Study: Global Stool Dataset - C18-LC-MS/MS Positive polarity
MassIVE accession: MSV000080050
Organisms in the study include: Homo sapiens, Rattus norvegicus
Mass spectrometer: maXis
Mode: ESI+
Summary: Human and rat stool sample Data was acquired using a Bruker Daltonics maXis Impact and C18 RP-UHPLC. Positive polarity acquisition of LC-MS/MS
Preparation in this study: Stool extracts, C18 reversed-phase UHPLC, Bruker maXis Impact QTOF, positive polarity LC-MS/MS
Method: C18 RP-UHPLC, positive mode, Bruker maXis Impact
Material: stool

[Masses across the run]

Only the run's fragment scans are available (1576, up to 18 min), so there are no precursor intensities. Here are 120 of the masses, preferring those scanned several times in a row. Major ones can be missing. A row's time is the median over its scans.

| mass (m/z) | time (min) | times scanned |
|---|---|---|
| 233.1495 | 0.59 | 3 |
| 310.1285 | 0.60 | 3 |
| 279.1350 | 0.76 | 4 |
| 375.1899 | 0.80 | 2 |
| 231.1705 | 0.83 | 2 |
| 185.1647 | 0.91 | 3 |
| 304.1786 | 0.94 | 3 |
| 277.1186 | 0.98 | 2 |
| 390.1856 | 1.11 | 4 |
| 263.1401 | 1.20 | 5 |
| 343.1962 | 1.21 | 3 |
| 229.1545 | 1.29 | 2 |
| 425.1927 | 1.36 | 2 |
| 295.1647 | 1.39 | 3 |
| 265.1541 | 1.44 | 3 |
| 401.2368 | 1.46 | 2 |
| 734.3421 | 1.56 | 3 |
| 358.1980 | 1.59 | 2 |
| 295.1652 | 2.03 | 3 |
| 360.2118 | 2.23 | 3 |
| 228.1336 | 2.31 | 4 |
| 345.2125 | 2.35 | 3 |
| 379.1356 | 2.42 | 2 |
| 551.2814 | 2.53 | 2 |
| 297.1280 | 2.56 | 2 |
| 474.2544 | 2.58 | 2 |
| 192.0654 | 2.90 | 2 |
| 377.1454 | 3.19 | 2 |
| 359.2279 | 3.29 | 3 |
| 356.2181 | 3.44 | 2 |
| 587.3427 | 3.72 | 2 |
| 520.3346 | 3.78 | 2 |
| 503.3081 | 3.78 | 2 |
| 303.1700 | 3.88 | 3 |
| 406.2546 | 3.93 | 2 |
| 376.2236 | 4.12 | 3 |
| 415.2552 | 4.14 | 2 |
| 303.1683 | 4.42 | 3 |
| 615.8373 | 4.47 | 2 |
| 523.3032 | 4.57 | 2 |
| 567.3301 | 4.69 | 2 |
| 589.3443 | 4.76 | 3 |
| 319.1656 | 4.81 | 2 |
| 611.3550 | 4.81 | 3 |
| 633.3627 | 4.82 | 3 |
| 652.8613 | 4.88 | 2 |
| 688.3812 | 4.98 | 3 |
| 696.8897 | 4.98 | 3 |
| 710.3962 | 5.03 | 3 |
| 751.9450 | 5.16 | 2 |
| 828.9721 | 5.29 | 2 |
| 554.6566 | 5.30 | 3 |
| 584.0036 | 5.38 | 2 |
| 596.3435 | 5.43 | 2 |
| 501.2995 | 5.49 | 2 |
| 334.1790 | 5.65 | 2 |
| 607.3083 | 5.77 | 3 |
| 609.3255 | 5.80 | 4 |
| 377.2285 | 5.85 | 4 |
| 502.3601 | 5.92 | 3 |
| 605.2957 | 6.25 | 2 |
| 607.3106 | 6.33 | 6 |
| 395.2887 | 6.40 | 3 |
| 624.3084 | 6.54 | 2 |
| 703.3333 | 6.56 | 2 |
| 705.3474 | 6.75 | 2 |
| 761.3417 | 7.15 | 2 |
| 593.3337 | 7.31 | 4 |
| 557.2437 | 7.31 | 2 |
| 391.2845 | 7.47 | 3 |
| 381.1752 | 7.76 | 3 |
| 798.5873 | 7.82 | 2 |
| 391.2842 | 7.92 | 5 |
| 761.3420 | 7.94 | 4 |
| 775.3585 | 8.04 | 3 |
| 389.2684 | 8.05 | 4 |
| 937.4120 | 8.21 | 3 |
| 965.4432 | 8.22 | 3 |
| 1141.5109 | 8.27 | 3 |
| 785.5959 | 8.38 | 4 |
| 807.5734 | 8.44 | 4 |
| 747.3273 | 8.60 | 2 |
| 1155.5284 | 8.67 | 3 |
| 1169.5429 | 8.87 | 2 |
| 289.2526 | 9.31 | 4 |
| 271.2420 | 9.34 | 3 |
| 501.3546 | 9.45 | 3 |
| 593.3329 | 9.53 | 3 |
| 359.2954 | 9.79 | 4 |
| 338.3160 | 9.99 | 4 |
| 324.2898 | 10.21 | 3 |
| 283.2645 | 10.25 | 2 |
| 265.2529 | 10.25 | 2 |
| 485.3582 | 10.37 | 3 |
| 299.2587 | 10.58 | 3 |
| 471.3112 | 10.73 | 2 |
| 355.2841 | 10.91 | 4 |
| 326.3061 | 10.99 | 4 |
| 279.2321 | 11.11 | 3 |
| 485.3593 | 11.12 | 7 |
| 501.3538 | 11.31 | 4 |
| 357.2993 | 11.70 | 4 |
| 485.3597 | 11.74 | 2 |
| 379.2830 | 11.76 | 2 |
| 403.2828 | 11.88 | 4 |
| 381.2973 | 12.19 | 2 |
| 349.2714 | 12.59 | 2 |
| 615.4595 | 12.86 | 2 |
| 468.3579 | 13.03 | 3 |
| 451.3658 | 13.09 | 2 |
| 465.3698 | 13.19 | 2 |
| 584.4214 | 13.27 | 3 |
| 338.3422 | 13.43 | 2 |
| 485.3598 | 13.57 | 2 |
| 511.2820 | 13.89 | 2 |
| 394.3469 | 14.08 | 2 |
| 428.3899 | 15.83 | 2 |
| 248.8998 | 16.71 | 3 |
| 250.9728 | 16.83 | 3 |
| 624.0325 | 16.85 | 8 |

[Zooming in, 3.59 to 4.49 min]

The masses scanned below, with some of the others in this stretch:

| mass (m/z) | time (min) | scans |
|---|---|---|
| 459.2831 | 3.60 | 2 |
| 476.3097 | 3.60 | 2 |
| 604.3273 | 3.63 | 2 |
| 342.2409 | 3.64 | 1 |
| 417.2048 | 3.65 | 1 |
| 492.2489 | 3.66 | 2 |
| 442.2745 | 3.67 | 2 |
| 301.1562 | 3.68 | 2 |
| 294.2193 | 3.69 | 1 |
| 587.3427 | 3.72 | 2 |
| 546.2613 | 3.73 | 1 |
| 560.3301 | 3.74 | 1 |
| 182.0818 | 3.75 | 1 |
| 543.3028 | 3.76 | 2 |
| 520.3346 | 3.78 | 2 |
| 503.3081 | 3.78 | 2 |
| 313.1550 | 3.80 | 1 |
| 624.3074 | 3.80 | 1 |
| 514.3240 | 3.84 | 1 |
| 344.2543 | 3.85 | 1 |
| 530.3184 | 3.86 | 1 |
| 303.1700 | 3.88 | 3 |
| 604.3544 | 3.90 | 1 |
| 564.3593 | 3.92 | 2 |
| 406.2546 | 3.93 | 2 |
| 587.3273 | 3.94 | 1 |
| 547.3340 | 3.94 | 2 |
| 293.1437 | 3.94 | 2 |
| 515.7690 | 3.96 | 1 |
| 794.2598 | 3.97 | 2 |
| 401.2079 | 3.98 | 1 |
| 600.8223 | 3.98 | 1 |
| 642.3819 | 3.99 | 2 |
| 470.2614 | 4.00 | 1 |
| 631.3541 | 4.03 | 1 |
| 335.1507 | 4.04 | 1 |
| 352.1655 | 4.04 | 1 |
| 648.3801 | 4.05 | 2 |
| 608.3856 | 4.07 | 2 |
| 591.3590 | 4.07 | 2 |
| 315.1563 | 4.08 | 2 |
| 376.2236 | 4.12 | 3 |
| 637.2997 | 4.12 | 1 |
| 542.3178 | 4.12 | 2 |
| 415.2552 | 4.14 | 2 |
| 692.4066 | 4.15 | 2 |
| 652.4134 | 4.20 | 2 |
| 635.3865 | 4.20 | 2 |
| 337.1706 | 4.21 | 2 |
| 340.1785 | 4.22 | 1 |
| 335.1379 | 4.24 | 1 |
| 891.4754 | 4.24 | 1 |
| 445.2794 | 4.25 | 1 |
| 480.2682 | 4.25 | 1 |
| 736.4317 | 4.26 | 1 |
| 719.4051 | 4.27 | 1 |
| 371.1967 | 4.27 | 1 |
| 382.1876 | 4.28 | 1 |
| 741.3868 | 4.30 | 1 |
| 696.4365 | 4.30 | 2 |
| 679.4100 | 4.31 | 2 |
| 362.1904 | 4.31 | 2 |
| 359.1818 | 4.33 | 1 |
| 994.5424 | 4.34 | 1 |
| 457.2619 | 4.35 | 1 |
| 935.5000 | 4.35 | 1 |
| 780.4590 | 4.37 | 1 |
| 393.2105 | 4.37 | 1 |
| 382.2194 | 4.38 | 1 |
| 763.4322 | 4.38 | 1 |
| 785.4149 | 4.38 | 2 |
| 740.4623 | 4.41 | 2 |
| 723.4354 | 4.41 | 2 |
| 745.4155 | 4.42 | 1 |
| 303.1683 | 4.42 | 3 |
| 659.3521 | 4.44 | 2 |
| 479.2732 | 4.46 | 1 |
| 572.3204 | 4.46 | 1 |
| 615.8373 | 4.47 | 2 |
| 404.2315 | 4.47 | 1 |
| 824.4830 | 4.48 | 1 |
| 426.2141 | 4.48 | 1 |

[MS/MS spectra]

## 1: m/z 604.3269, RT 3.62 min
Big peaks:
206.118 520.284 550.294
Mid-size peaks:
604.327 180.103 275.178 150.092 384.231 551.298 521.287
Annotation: Precursor loses 3 H2O to 550.294. Low-mass fragments fit 150.092 C9H12NO+.

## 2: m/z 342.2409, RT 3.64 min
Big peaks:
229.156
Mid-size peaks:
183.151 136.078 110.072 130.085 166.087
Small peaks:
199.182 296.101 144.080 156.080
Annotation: Best ion formula, uncertain: C17H32N3O4+. This scan alone may not settle the call. (p = 0.72).
Annotated peaks: 144.080: C10H10N+; 156.080: C11H10N+; 166.087: C9H12NO2+; 229.156: C14H19N3+•
Candidates for C17H31N3O4 [M+H]+, with the chance of each: 28% diprotin A, CCC(C)C(N)C(=O)N1CCCC1C(=O)NC(C(=O)O)C(C)CC; 72% something else

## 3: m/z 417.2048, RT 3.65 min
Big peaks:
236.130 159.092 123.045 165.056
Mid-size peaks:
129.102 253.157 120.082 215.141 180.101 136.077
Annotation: Best ion formula, uncertain: C22H29N2O6+. This scan alone may not settle the call. (p = 0.59).
Annotated peaks: 129.102: C6H13N2O+; 159.092: C10H11N2+; 180.101: C10H14NO2+; 236.130: C16H16N2+•; 253.157: C18H21O+
Candidates for C22H28N2O6 [M+H]+, with the chance of each: 12% O=C(CCc1ccc(O)c(O)c1)NCCCCNC(=O)CCc1ccc(O)c(O)c1 (in silico); 88% something else

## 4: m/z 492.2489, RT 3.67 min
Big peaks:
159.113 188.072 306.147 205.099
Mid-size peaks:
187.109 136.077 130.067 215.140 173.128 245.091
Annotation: C23H34N5O7+; most likely C23H33N5O7 as [M+H]+. No structure assigned. (p = 0.95).
Annotated peaks: 159.113: C7H15N2O2+; 173.128: C8H17N2O2+; 187.109: C11H13N3+•; 215.140: C10H19N2O3+; 245.091: C13H13N2O3+; 306.147: C20H20NO2+
Candidates for C23H33N5O7 [M+H]+, with the chance of each: 21% CC(C)C(NC(=O)C(N)CO)C(=O)NC(C(=O)NC(Cc1c[nH]c2ccccc12)C(=O)O)C(C)O (in silico); 79% something else

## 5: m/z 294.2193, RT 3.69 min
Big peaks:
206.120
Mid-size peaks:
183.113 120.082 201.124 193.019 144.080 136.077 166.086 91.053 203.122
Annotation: Low-mass fragments fit 144.080 C10H10N+.

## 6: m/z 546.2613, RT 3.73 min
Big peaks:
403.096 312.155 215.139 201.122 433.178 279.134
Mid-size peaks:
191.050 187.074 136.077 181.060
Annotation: Unknown.

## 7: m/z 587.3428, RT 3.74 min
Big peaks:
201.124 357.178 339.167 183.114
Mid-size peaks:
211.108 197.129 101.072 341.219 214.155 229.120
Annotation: C26H47N6O9+; most likely C26H46N6O9 as [M+H]+. No structure assigned. (p = 0.99). Likely class: Carboxylic acids and derivatives.
Annotated peaks: 101.072: C4H9N2O+; 201.124: C9H17N2O3+; 211.108: C10H15N2O3+; 214.155: C10H20N3O2+; 229.120: C11H13N6+; 339.167: C15H23N4O5+

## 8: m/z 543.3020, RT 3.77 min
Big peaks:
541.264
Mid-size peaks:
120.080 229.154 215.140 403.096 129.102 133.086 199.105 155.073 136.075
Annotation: Low-mass fragments fit 133.086 C6H13O3+, 129.102 C6H13N2O+, 120.080 C8H10N+.

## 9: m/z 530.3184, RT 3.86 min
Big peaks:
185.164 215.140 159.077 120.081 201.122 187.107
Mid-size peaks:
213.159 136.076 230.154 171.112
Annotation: Low-mass fragments fit 136.076 C8H10NO+, 120.081 C8H10N+.

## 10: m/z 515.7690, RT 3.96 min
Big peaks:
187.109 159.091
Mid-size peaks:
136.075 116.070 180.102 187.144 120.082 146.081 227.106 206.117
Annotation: Low-mass fragments fit 159.091 C10H11N2+, 146.081 C6H12NO3+, 116.070 C5H10NO2+.

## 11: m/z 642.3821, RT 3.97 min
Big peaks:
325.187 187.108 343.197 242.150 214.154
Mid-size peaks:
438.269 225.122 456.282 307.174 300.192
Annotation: C29H52N7O9+; most likely C29H51N7O9 as [M+H]+. No structure assigned. (p = 0.95).
Annotated peaks: 187.108: C8H15N2O3+; 214.154: C10H20N3O2+; 225.122: C11H17N2O3+; 242.150: C11H20N3O3+; 456.282: C21H38N5O6+

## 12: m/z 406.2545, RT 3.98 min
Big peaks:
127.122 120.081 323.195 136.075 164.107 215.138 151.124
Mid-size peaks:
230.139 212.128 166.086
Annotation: Low-mass fragments fit 164.107 C10H14NO+, 151.124 C9H15N2+, 127.122 C7H15N2+, 120.081 C8H10N+. Ranked ion formulas (unconfirmed): C18H36N3O7+ 0.20.

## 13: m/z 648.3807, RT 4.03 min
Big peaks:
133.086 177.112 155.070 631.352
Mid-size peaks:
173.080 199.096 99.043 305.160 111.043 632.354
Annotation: C28H58NO15+; most likely C28H54O15 as [M+NH4]+. No structure assigned. (p = 0.90).
Annotated peaks: 99.043: C5H7O2+; 111.043: C6H7O2+; 133.086: C6H13O3+; 155.070: C8H11O3+; 173.080: C8H13O4+; 177.112: C8H17O4+; 199.096: C10H15O4+; 305.160: C14H25O7+; 631.352: C28H55O15+ (loss of NH3)
Candidates for C28H54O15 [M+NH4]+, with the chance of each: 8% OCCOCCOCCOCCOCCOCCOC1COC2C(OCCOCCOCCOCCOCCO)COC12 (in silico); 5% O=C(O)CCCCC(=O)OCCOCCOCCOCCOCCOCCOCCOCCOCCOCCOCCO; 87% something else

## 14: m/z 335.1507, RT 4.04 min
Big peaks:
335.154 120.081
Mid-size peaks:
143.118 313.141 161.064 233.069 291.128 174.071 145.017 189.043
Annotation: Low-mass fragments fit 143.118 C7H15N2O+, 120.081 C8H10N+.

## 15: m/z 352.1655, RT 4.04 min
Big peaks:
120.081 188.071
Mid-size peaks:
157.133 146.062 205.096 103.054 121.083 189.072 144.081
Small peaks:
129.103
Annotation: [M+H]+ of C20H21N3O3; a weak lead is H-phe-trp-oh, NC(Cc1ccccc1)C(=O)NC(Cc1c[nH]c2ccccc12)C(=O)O or something close to it. (p = 0.56). Likely class: Carboxylic acids and derivatives.
Annotated peaks: 103.054: C8H7+; 120.081: C8H10N+; 129.103: C6H13N2O+; 144.081: C10H10N+; 188.071: C11H10NO2+; 205.096: C11H13N2O2+
Candidates for C20H21N3O3 [M+H]+, with the chance of each: 38% H-phe-trp-oh, NC(Cc1ccccc1)C(=O)NC(Cc1c[nH]c2ccccc12)C(=O)O; 62% something else

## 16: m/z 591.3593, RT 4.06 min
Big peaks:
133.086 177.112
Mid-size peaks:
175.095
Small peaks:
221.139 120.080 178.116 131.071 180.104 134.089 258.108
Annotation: [M+H]+ of C26H54O14; best candidate, uncertain: HO-PEG13-OH, OCCOCCOCCOCCOCCOCCOCCOCCOCCOCCOCCOCCOCCO. (p = 0.57). Likely class: Organooxygen compounds.
Annotated peaks: 133.086: C6H13O3+; 177.112: C8H17O4+; 221.139: C10H21O5+
Candidates for C26H54O14 [M+H]+, with the chance of each: 57% HO-PEG13-OH, OCCOCCOCCOCCOCCOCCOCCOCCOCCOCCOCCOCCOCCO; 43% something else

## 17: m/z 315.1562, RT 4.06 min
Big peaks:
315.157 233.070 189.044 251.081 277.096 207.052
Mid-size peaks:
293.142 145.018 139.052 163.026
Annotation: Not annotated.

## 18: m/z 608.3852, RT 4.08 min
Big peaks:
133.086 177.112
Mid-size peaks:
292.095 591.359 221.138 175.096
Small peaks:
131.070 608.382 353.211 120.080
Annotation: Elutes with scan 16, and the two masses fit one molecule, C26H54O14, as [M+H]+ there and [M+NH4]+ here. The ion is then C26H58NO14+.
Annotated peaks: 131.070: C6H11O3+; 133.086: C6H13O3+; 175.096: C8H15O4+; 177.112: C8H17O4+; 221.138: C10H21O5+; 591.359: C26H55O14+ (loss of NH3); 608.382: C26H58NO14+ precursor

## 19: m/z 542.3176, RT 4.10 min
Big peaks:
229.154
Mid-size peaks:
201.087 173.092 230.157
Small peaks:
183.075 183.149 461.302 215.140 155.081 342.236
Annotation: C25H44N5O8+; most likely C25H43N5O8 as [M+H]+. No structure assigned. (p = 0.93). Likely class: Polypeptides.
Annotated peaks: 155.081: C7H11N2O2+; 173.092: C7H13N2O3+; 183.075: C8H11N2O3+; 183.149: C10H19N2O+; 201.087: C8H13N2O4+; 215.140: C10H19N2O3+; 229.154: C11H21N2O3+; 342.236: C17H32N3O4+

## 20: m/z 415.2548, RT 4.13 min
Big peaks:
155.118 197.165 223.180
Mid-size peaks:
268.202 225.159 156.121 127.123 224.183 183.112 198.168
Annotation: Low-mass fragments fit 155.118 C8H15N2O+, 127.123 C7H15N2+.

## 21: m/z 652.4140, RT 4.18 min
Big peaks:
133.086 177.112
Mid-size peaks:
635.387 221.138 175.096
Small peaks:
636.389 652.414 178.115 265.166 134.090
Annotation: [M+NH4]+ of C28H58O15, probably HO-PEG14-OH, OCCOCCOCCOCCOCCOCCOCCOCCOCCOCCOCCOCCOCCOCCO. (p = 0.83). Likely class: Organooxygen compounds.
Annotated peaks: 133.086: C6H13O3+; 175.096: C8H15O4+; 177.112: C8H17O4+; 221.138: C10H21O5+; 635.387: C28H59O15+ (loss of NH3); 652.414: C28H62NO15+ precursor
Candidates for C28H58O15 [M+NH4]+, with the chance of each: 83% HO-PEG14-OH, OCCOCCOCCOCCOCCOCCOCCOCCOCCOCCOCCOCCOCCOCCO; 17% something else

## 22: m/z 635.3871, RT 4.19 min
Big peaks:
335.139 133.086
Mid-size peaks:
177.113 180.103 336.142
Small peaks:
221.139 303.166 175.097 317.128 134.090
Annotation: Elutes with scan 21, and together they fit one molecule, C28H58O15, as [M+NH4]+ there and [M+H]+ here. The ion is then C28H59O15+.

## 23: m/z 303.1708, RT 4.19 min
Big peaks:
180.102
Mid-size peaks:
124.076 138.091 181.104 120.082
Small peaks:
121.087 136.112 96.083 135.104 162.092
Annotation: Best ion formula, uncertain: C17H23N2O3+. (p = 0.53).
Annotated peaks: 124.076: C7H10NO+; 136.112: C9H14N+; 138.091: C8H12NO+; 162.092: C10H12NO+; 180.102: C10H14NO2+

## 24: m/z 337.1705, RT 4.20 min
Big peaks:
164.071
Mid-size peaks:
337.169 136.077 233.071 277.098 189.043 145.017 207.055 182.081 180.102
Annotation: Unassigned.

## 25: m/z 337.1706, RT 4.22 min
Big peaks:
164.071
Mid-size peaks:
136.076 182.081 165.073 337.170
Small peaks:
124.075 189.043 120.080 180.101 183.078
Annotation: Low-mass fragments fit 136.076 C8H10NO+, 120.080 C8H10N+.

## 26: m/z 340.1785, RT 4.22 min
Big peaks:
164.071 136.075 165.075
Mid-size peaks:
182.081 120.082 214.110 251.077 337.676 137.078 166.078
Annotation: Not annotated.

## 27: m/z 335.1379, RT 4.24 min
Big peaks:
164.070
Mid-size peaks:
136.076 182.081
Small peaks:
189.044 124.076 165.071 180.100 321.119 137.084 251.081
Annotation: Low-mass fragments fit 136.076 C8H10NO+, 124.076 C7H10NO+.

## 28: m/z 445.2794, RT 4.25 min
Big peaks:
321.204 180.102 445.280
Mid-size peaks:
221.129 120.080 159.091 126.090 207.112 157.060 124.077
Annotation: Low-mass fragments fit 159.091 C10H11N2+, 157.060 C6H9N2O3+, 120.080 C8H10N+.

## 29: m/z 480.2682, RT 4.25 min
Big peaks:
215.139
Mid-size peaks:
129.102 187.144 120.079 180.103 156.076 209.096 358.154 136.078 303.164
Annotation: Unknown.

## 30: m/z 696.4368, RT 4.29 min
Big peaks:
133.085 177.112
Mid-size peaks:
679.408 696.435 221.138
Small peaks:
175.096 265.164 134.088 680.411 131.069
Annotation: [M+NH4]+ of C30H62O16; best candidate, uncertain: HO-PEG15-OH, OCCOCCOCCOCCOCCOCCOCCOCCOCCOCCOCCOCCOCCOCCOCCO. (p = 0.70). Likely class: Organooxygen compounds.
Annotated peaks: 131.069: C6H11O3+; 133.085: C6H13O3+; 175.096: C8H15O4+; 177.112: C8H17O4+; 221.138: C10H21O5+; 265.164: C12H25O6+; 679.408: C30H63O16+ (loss of NH3); 696.435: C30H66NO16+ precursor
Candidates for C30H62O16 [M+NH4]+, with the chance of each: 70% HO-PEG15-OH, OCCOCCOCCOCCOCCOCCOCCOCCOCCOCCOCCOCCOCCOCCOCCO; 30% something else

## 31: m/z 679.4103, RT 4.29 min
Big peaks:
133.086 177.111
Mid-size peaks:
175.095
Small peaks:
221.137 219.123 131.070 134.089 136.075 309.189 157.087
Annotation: Appears at about the same time as scan 30, and together they fit one molecule, C30H62O16, as [M+NH4]+ there and [M+H]+ here. [M+H]+ of C30H62O16; best candidate, uncertain: HO-PEG15-OH, OCCOCCOCCOCCOCCOCCOCCOCCOCCOCCOCCOCCOCCOCCOCCO. (p = 0.58).
Annotated peaks: 131.070: C6H11O3+; 133.086: C6H13O3+; 177.111: C8H17O4+; 219.123: C10H19O5+; 221.137: C10H21O5+; 309.189: C14H29O7+
Candidates for C30H62O16 [M+H]+, with the chance of each: 58% HO-PEG15-OH, OCCOCCOCCOCCOCCOCCOCCOCCOCCOCCOCCOCCOCCOCCOCCO; 42% something else

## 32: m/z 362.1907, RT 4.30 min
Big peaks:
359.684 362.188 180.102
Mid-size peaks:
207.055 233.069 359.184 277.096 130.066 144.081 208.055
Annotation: Low-mass fragments fit 144.081 C10H10N+.

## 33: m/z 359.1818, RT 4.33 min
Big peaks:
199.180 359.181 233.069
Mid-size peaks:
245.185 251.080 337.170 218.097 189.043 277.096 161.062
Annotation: Unknown.

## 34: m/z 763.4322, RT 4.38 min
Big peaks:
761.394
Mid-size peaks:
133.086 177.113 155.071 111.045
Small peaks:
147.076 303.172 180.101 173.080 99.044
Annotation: Low-mass fragments fit 155.071 C8H11O3+, 147.076 C5H11N2O3+, 133.086 C6H13O3+, 111.045 C6H7O2+.

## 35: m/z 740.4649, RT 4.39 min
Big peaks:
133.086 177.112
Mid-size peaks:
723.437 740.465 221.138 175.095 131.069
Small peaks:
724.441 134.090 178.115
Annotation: [M+NH4]+ of C32H66O17; best candidate, uncertain: HO-PEG16-OH, OCCOCCOCCOCCOCCOCCOCCOCCOCCOCCOCCOCCOCCOCCOCCOCCO. (p = 0.66). Likely class: Organooxygen compounds.
Annotated peaks: 131.069: C6H11O3+; 133.086: C6H13O3+; 175.095: C8H15O4+; 177.112: C8H17O4+; 221.138: C10H21O5+; 723.437: C32H67O17+ (loss of NH3); 740.465: C32H70NO17+ precursor
Candidates for C32H66O17 [M+NH4]+, with the chance of each: 66% HO-PEG16-OH, OCCOCCOCCOCCOCCOCCOCCOCCOCCOCCOCCOCCOCCOCCOCCOCCO; 34% something else

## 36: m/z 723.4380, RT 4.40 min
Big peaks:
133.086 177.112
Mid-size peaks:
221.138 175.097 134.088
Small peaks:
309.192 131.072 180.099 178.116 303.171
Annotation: Elutes with scan 35, and the two masses fit one molecule, C32H66O17, as [M+NH4]+ there and [M+H]+ here. Best structure, with high confidence: HO-PEG16-OH, OCCOCCOCCOCCOCCOCCOCCOCCOCCOCCOCCOCCOCCOCCOCCOCCO (C32H66O17, [M+H]+). (p = 1.00). Likely class: Organooxygen compounds.
Annotated peaks: 133.086: C6H13O3+; 177.112: C8H17O4+; 221.138: C10H21O5+; 309.192: C14H29O7+
Candidates for C32H66O17 [M+H]+, with the chance of each: 100% HO-PEG16-OH, OCCOCCOCCOCCOCCOCCOCCOCCOCCOCCOCCOCCOCCOCCOCCOCCO; 0% something else

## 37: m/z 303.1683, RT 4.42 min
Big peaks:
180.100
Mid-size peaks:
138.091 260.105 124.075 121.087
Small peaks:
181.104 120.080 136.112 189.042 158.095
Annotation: Best ion formula, uncertain: C17H23N2O3+. This scan alone may not settle the call.

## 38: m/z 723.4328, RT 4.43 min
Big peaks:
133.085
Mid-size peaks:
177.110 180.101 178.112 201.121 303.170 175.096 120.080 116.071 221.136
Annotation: Appears at about the same time as scan 35, and the two masses fit one molecule, C32H66O17, as [M+NH4]+ there and [M+H]+ here. Without that clue: Low-mass fragments fit 120.080 C8H10N+, 116.071 C5H10NO2+.

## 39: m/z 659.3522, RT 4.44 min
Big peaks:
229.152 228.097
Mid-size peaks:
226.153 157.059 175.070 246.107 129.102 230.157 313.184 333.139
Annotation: Unassigned.

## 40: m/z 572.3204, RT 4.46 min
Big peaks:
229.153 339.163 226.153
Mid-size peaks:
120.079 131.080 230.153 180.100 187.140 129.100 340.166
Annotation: Unknown.

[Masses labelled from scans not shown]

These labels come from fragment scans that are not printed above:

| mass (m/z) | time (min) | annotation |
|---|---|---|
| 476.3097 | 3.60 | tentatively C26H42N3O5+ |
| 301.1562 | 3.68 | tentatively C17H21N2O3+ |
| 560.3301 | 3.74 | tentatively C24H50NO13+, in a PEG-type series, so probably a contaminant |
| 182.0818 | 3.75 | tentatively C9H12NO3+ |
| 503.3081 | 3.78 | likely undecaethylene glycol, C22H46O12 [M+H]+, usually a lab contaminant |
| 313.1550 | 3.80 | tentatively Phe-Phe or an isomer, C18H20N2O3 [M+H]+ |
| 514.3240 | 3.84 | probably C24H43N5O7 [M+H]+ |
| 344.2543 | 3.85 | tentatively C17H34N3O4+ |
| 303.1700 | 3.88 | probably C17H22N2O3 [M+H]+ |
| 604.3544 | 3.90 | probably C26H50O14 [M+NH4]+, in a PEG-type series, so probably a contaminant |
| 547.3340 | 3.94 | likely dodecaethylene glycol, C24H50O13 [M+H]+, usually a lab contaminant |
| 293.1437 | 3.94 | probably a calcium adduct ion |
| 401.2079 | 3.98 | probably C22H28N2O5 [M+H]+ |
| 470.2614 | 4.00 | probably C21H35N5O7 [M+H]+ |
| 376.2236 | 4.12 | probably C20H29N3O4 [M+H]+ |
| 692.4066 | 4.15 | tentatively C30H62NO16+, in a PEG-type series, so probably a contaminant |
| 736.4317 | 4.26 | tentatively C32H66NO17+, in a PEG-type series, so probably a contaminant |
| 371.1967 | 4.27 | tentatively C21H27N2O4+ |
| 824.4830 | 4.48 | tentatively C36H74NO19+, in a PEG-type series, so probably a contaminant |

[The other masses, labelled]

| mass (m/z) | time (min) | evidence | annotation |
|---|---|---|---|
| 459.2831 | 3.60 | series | likely an ethoxylated polymer, in a series 44.026 Da apart in neutral mass |
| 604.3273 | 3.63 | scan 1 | unknown |
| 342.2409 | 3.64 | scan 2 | tentatively C17H32N3O4+ |
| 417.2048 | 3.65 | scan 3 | tentatively C22H29N2O6+ |
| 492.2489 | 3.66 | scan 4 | probably C23H33N5O7 [M+H]+ |
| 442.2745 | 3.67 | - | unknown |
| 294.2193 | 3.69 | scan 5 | unknown |
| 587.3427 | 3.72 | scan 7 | probably C26H46N6O9 [M+H]+ |
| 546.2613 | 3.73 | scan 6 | unknown |
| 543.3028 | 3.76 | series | likely an ethoxylated polymer, in a series 44.026 Da apart in neutral mass |
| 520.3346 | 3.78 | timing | probably [M+NH4]+ of the molecule that gives 503.3081 (likely undecaethylene glycol), usually a lab contaminant |
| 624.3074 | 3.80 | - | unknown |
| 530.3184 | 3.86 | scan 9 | unknown |
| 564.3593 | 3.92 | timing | probably [M+NH4]+ of the molecule that gives 547.3340 (likely dodecaethylene glycol), usually a lab contaminant |
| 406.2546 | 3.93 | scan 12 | unknown |
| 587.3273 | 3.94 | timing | probably [M+H]+ of the molecule that gives 604.3544 (C26H50O14), in a PEG-type series, so probably a contaminant |
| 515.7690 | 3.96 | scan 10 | unknown |
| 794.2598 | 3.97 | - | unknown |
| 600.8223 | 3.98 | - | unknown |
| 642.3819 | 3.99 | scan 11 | probably C29H51N7O9 [M+H]+ |
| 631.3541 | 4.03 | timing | probably [M+H]+ of the molecule that gives 648.3801 (C28H54O15), in a PEG-type series, so probably a contaminant |
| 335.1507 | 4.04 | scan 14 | unknown |
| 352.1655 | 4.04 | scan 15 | tentatively H-phe-trp-oh or an isomer, C20H21N3O3 [M+H]+ |
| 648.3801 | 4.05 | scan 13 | probably C28H54O15 [M+NH4]+, in a PEG-type series, so probably a contaminant |
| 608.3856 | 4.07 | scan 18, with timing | probably [M+NH4]+ of the molecule that gives 591.3590 (tentatively HO-PEG13-OH), usually a lab contaminant |
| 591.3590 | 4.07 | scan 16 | tentatively HO-PEG13-OH, C26H54O14 [M+H]+, usually a lab contaminant |
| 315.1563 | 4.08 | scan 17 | unknown |
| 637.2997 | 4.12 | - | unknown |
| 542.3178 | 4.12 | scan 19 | probably C25H43N5O8 [M+H]+ |
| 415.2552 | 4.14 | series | likely an ethoxylated polymer, in a series 44.026 Da apart in neutral mass |
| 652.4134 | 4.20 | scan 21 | likely HO-PEG14-OH, C28H58O15 [M+NH4]+, usually a lab contaminant |
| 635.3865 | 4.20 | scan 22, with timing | probably [M+H]+ of the molecule that gives 652.4134 (likely HO-PEG14-OH), usually a lab contaminant |
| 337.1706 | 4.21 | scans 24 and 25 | unknown |
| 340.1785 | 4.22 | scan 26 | unknown |
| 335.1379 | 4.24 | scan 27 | unknown |
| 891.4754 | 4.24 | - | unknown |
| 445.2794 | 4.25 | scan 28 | unknown |
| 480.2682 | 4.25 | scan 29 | unknown |
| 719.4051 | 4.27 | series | likely an ethoxylated polymer, in a series 44.026 Da apart in neutral mass |
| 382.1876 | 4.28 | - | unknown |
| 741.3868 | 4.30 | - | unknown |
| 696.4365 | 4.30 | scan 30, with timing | probably [M+NH4]+ of the molecule that gives 679.4100 (tentatively HO-PEG15-OH), usually a lab contaminant |
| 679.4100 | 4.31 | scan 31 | tentatively HO-PEG15-OH, C30H62O16 [M+H]+, usually a lab contaminant |
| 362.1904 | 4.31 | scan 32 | unknown |
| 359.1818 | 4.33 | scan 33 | unknown |
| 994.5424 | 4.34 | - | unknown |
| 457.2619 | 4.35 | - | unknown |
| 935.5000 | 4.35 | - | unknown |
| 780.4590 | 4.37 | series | likely an ethoxylated polymer, in a series 44.026 Da apart in neutral mass |
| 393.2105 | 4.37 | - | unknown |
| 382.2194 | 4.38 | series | likely an ethoxylated polymer, in a series 44.026 Da apart in neutral mass |
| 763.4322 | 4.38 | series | likely an ethoxylated polymer, in a series 44.026 Da apart in neutral mass |
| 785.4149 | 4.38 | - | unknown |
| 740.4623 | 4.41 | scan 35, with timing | probably [M+NH4]+ of the molecule that gives 723.4354 (HO-PEG16-OH), usually a lab contaminant |
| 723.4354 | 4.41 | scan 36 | HO-PEG16-OH, C32H66O17 [M+H]+, usually a lab contaminant |
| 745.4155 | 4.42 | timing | probably [M+Na]+ of the molecule that gives 723.4354 (HO-PEG16-OH), usually a lab contaminant |
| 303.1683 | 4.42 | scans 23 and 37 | tentatively C17H23N2O3+ |
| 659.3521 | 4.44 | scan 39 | unknown |
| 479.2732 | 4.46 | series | likely an ethoxylated polymer, in a series 44.026 Da apart in neutral mass |
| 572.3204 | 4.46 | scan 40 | unknown |
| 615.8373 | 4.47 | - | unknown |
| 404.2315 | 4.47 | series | likely an ethoxylated polymer, in a series 44.026 Da apart in neutral mass |
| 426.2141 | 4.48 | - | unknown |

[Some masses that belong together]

- At 3.78 min, 2 masses probably come from one molecule, likely undecaethylene glycol (C22H46O12), usually a lab contaminant: 503.3081 [M+H]+ and 520.3346 [M+NH4]+.
- At 3.90 min, 2 masses probably come from one molecule, C26H50O14, in a PEG-type series, so probably a contaminant: 604.3544 [M+NH4]+ and 587.3273 [M+H]+.
- At 3.94 min, 2 masses probably come from one molecule, likely dodecaethylene glycol (C24H50O13), usually a lab contaminant: 547.3340 [M+H]+ and 564.3593 [M+NH4]+.
- At 4.05 min, 2 masses probably come from one molecule, C28H54O15, in a PEG-type series, so probably a contaminant: 648.3801 [M+NH4]+ and 631.3541 [M+H]+.
- At 4.07 min, 2 masses probably come from one molecule, tentatively HO-PEG13-OH (C26H54O14), usually a lab contaminant: 591.3590 [M+H]+ and 608.3856 [M+NH4]+.
- At 4.20 min, 2 masses probably come from one molecule, likely HO-PEG14-OH (C28H58O15), usually a lab contaminant: 652.4134 [M+NH4]+ and 635.3865 [M+H]+.
- At 4.31 min, 2 masses probably come from one molecule, tentatively HO-PEG15-OH (C30H62O16), usually a lab contaminant: 679.4100 [M+H]+ and 696.4365 [M+NH4]+.
- At 4.41 min, 3 masses probably come from one molecule, HO-PEG16-OH (C32H66O17), usually a lab contaminant: 723.4354 [M+H]+, 745.4155 [M+Na]+ and 740.4623 [M+NH4]+.